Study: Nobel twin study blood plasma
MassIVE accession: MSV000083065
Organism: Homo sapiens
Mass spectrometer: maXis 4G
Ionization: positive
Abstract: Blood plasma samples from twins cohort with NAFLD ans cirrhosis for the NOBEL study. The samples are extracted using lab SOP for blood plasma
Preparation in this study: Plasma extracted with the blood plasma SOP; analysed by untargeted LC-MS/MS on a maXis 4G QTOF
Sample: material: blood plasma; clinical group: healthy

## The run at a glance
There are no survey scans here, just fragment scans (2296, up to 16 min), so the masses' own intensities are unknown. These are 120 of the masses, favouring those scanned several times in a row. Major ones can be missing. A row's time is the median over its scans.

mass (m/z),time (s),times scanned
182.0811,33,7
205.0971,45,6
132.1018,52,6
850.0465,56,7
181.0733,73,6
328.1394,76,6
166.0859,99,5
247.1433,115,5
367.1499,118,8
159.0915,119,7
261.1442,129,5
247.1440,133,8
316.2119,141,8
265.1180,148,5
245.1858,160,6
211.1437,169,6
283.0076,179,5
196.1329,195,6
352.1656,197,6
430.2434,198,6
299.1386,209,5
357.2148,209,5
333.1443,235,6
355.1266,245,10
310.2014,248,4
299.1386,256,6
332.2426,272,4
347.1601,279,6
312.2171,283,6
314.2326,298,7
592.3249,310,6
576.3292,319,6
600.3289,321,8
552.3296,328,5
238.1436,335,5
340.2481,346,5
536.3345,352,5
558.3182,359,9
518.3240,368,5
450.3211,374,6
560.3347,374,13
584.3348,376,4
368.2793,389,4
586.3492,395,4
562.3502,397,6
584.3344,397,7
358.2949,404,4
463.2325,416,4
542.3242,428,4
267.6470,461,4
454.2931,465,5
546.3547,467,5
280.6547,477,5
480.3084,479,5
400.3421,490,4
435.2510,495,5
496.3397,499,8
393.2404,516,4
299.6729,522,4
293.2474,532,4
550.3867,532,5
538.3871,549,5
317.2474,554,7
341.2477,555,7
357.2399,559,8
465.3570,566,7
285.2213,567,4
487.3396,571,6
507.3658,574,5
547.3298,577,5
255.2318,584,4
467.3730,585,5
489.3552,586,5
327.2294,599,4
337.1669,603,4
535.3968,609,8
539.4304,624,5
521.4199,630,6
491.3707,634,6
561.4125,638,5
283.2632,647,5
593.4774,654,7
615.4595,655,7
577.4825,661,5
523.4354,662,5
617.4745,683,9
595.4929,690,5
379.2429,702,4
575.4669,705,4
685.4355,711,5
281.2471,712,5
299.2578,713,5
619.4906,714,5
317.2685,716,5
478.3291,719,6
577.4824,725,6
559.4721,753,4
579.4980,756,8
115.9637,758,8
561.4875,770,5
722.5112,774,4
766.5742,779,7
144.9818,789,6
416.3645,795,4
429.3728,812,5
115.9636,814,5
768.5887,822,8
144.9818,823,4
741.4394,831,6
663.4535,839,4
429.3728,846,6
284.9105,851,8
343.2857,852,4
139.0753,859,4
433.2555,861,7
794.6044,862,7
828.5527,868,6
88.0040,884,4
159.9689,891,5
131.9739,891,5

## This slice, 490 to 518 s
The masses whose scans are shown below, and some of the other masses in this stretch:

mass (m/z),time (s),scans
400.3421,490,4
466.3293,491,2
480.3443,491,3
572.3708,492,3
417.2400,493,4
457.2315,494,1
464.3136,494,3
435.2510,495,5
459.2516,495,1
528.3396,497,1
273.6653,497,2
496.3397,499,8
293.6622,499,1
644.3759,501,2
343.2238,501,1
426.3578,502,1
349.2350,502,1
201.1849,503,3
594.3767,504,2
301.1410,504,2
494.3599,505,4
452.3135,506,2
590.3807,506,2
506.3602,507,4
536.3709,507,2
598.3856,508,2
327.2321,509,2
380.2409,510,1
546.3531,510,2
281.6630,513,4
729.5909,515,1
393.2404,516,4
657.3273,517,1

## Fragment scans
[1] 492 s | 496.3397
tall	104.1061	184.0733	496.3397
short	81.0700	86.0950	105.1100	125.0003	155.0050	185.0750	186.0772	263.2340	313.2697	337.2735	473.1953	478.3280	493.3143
[M+H]+ of LPC 16:0, C24H50NO7P (rule-based lipid annotation).
Peak assignments: 496.3397 = C24H51NO7P+ (precursor); 478.3280 = C24H49NO6P+ (H2O lost); 337.2735 = C21H37O3+; 125.0003 = C2H6O4P+; 104.1061 = C5H14NO+

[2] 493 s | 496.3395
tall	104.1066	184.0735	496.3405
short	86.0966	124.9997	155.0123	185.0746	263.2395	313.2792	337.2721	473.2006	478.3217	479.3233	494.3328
Fragments are those of a lysophosphatidylcholine. Mass fits LPC 16:0, C24H50NO7P, as [M+H]+.
Peak assignments: 496.3405 = C24H51NO7P+ (precursor); 337.2721 = C21H37O3+; 124.9997 = C2H6O4P+; 104.1066 = C5H14NO+; 86.0966 = C5H12N+

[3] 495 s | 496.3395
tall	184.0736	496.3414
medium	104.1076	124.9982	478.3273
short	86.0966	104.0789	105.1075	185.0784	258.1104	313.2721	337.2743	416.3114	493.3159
Level 3: LPC 16:0 | C24H50NO7P | [M+H]+.
Peak assignments: 496.3414 = C24H51NO7P+ (precursor); 478.3273 = C24H49NO6P+ (H2O lost); 313.2721 = C19H37O3+; 104.1076 = C5H14NO+

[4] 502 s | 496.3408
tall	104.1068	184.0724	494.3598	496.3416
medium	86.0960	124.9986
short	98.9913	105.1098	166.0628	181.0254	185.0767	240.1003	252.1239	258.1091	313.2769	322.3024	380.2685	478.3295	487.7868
[M+H]+ of LPC 16:0, C24H50NO7P (rule-based lipid annotation). Branching and the place of the chain on the backbone are not determined.
Peak assignments: 496.3416 = C24H51NO7P+ (precursor); 478.3295 = C24H49NO6P+ (H2O lost); 258.1091 = C8H21NO6P+; 181.0254 = C5H10O5P+; 166.0628 = C5H13NO3P+; 124.9986 = C2H6O4P+; 104.1068 = C5H14NO+; 86.0960 = C5H12N+

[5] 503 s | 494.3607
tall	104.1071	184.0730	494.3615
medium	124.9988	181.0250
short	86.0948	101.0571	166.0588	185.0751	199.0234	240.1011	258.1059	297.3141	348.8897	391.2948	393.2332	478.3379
Likely formula C25H52NO6P ([M+H]+, ion C25H53NO6P+). Class: Glycerophospholipids.
Peak assignments: 494.3615 = C25H53NO6P+ (precursor); 181.0250 = C5H10O5P+; 124.9988 = C2H6O4P+; 104.1071 = C5H14NO+

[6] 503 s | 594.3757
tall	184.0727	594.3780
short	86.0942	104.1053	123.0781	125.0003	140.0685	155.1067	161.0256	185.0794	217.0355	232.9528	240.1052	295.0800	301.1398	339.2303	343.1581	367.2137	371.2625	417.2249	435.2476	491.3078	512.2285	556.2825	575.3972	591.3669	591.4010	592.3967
Tentatively the lipid PC 21:1;O (C29H56NO9P, [M+H]+).
Peak assignments: 594.3780 = C29H57NO9P+ (precursor); 185.0794 = C9H13O4+; 125.0003 = C2H6O4P+

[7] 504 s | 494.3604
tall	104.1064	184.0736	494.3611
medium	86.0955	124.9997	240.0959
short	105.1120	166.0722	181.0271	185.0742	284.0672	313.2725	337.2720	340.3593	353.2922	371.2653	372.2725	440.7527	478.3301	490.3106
Likely formula C25H52NO6P ([M+H]+, ion C25H53NO6P+).
Peak assignments: 494.3611 = C25H53NO6P+ (precursor); 124.9997 = C2H6O4P+; 104.1064 = C5H14NO+; 86.0955 = C5H12N+

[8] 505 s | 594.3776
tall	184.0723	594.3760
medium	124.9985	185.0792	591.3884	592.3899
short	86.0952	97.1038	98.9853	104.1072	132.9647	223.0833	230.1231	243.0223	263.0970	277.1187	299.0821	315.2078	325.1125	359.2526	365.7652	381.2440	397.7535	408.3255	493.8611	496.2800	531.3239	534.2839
The ion is C29H57NO9P+. Class: Glycerophospholipids.
Peak assignments: 594.3760 = C29H57NO9P+ (precursor); 496.2800 = C26H43NO6P+; 408.3255 = C28H42NO+; 315.2078 = C17H32O3P+; 299.0821 = C17H16O3P+; 277.1187 = C12H22O5P+; 124.9985 = C2H6O4P+; 104.1072 = C5H14NO+

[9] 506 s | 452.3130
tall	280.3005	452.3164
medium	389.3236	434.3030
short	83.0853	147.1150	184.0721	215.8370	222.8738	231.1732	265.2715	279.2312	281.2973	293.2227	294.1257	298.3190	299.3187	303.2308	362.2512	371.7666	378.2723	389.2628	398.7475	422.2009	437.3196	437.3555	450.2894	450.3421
By mass alone: 83.0853 C6H11+.

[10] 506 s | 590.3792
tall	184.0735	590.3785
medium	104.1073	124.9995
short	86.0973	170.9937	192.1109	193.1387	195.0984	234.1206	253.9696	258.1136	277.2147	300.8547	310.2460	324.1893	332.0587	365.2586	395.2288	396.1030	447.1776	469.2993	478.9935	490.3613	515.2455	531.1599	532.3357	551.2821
Tentatively the lipid PC 22:2 (C30H56NO8P, [M+H]+). This scan alone may not settle the call.
Peak assignments: 590.3785 = C30H57NO8P+ (precursor); 277.2147 = C18H29O2+; 124.9995 = C2H6O4P+; 104.1073 = C5H14NO+

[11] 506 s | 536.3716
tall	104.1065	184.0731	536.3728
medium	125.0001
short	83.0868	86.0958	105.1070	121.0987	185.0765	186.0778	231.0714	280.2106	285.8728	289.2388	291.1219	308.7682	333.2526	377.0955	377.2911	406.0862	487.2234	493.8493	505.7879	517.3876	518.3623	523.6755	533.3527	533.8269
lysophosphatidylcholine; LPC 19:1; C27H54NO7P; [M+H]+.
Peak assignments: 536.3728 = C27H55NO7P+ (precursor); 125.0001 = C2H6O4P+; 104.1065 = C5H14NO+; 86.0958 = C5H12N+

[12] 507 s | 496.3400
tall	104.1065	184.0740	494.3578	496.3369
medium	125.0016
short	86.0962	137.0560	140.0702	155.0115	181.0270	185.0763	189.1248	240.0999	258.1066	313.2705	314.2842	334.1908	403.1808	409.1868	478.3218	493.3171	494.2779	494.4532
Lipid: LPC 16:0 (C24H50NO7P, [M+H]+).
Peak assignments: 496.3369 = C24H51NO7P+ (precursor); 240.0999 = C8H19NO5P+; 104.1065 = C5H14NO+; 86.0962 = C5H12N+

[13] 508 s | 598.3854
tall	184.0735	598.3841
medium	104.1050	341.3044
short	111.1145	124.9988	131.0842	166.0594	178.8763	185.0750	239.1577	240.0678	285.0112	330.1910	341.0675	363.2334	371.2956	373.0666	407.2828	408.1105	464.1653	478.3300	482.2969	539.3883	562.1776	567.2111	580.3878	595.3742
Probably LPC 24:5, C32H56NO7P, as [M+H]+.
Peak assignments: 598.3841 = C32H57NO7P+ (precursor); 341.3044 = C21H41O3+; 124.9988 = C2H6O4P+

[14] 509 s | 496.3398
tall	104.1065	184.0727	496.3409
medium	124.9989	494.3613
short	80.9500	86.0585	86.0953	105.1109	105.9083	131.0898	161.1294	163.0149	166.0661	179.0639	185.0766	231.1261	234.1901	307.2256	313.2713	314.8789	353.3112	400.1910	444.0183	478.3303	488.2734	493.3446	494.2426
Fragments are those of a lysophosphatidylcholine. Mass fits LPC 16:0, C24H50NO7P, as [M+H]+.
Peak assignments: 496.3409 = C24H51NO7P+ (precursor); 124.9989 = C2H6O4P+; 104.1065 = C5H14NO+; 86.0953 = C5H12N+

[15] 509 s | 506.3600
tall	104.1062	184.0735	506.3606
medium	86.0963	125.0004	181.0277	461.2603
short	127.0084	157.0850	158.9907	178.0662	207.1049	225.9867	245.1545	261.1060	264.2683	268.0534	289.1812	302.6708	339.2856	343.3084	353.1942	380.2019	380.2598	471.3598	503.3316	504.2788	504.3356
The ion is C26H53NO6P+.
Peak assignments: 506.3606 = C26H53NO6P+ (precursor); 264.2683 = C18H34N+; 157.0850 = C8H13O3+; 125.0004 = C2H6O4P+; 104.1062 = C5H14NO+; 86.0963 = C5H12N+

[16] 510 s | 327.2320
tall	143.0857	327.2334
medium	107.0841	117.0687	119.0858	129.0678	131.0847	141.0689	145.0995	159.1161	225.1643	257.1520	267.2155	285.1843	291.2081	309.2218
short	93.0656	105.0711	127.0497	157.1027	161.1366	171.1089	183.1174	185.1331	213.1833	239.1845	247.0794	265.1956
Neutral losses: H2O to 309.2218, C3H6 to 285.1843. By mass alone: 159.1161 C12H15+, 143.0857 C11H11+, 141.0689 C11H9+, 131.0847 C10H11+, 127.0497 C5H7N2O2+, 119.0858 C9H11+.

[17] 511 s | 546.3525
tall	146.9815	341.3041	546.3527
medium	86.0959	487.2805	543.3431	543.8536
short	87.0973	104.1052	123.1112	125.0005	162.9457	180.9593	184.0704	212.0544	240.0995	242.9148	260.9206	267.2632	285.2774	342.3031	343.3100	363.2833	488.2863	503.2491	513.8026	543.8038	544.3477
Probably LPC 18:0, C26H54NO7P, as [M+Na]+.
Peak assignments: 546.3527 = C26H54NNaO7P+ (precursor); 341.3041 = C21H41O3+; 285.2774 = C18H37O2+; 146.9815 = C2H5NaO4P+; 86.0959 = C5H12N+

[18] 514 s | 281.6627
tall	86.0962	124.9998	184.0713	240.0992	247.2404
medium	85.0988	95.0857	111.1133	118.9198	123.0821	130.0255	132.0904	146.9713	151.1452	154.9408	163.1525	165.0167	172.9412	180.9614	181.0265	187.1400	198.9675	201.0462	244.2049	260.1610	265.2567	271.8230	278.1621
Unknown.

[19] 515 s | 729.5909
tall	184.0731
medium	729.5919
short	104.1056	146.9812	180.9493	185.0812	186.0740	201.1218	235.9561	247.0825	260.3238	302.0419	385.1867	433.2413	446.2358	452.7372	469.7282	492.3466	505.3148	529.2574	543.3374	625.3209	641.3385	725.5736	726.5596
[M+H]+ of SM 36:2;O2, C41H81N2O6P. This scan alone may not settle the call.

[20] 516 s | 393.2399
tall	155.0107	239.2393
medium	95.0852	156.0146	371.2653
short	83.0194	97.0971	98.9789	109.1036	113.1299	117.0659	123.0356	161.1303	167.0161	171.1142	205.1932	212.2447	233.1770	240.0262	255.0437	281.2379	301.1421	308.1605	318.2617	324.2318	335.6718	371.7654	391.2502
Tentative composition C19H38O6P+.
Peak assignments: 155.0107 = C3H8O5P+; 95.0852 = C7H11+

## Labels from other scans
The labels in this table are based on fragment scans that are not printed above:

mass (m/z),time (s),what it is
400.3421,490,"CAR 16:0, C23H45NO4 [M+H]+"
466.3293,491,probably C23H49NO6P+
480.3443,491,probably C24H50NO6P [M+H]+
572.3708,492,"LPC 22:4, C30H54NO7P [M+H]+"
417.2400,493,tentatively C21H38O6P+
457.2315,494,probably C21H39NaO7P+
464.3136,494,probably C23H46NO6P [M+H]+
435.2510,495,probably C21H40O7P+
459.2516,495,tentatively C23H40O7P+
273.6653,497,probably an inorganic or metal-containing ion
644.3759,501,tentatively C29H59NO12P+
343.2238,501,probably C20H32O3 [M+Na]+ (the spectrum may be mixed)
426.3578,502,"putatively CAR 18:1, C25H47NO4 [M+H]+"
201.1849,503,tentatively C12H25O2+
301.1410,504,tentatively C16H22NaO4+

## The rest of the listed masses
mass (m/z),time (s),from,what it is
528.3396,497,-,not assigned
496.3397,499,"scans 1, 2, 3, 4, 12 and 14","LPC 16:0, C24H50NO7P [M+H]+"
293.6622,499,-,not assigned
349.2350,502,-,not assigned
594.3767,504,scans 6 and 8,"tentatively PC 21:1;O, C29H56NO9P [M+H]+"
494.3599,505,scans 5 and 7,probably C25H52NO6P [M+H]+
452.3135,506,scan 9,not assigned
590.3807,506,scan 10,"tentatively PC 22:2, C30H56NO8P [M+H]+"
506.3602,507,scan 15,C26H53NO6P+
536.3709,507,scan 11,"LPC 19:1, C27H54NO7P [M+H]+"
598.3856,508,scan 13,"likely LPC 24:5, C32H56NO7P [M+H]+"
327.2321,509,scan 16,not assigned
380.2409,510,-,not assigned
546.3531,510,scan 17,"likely LPC 18:0, C26H54NO7P [M+Na]+"
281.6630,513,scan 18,not assigned
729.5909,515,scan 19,"likely SM 36:2;O2, C41H81N2O6P [M+H]+"
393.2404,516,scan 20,tentatively C19H38O6P+
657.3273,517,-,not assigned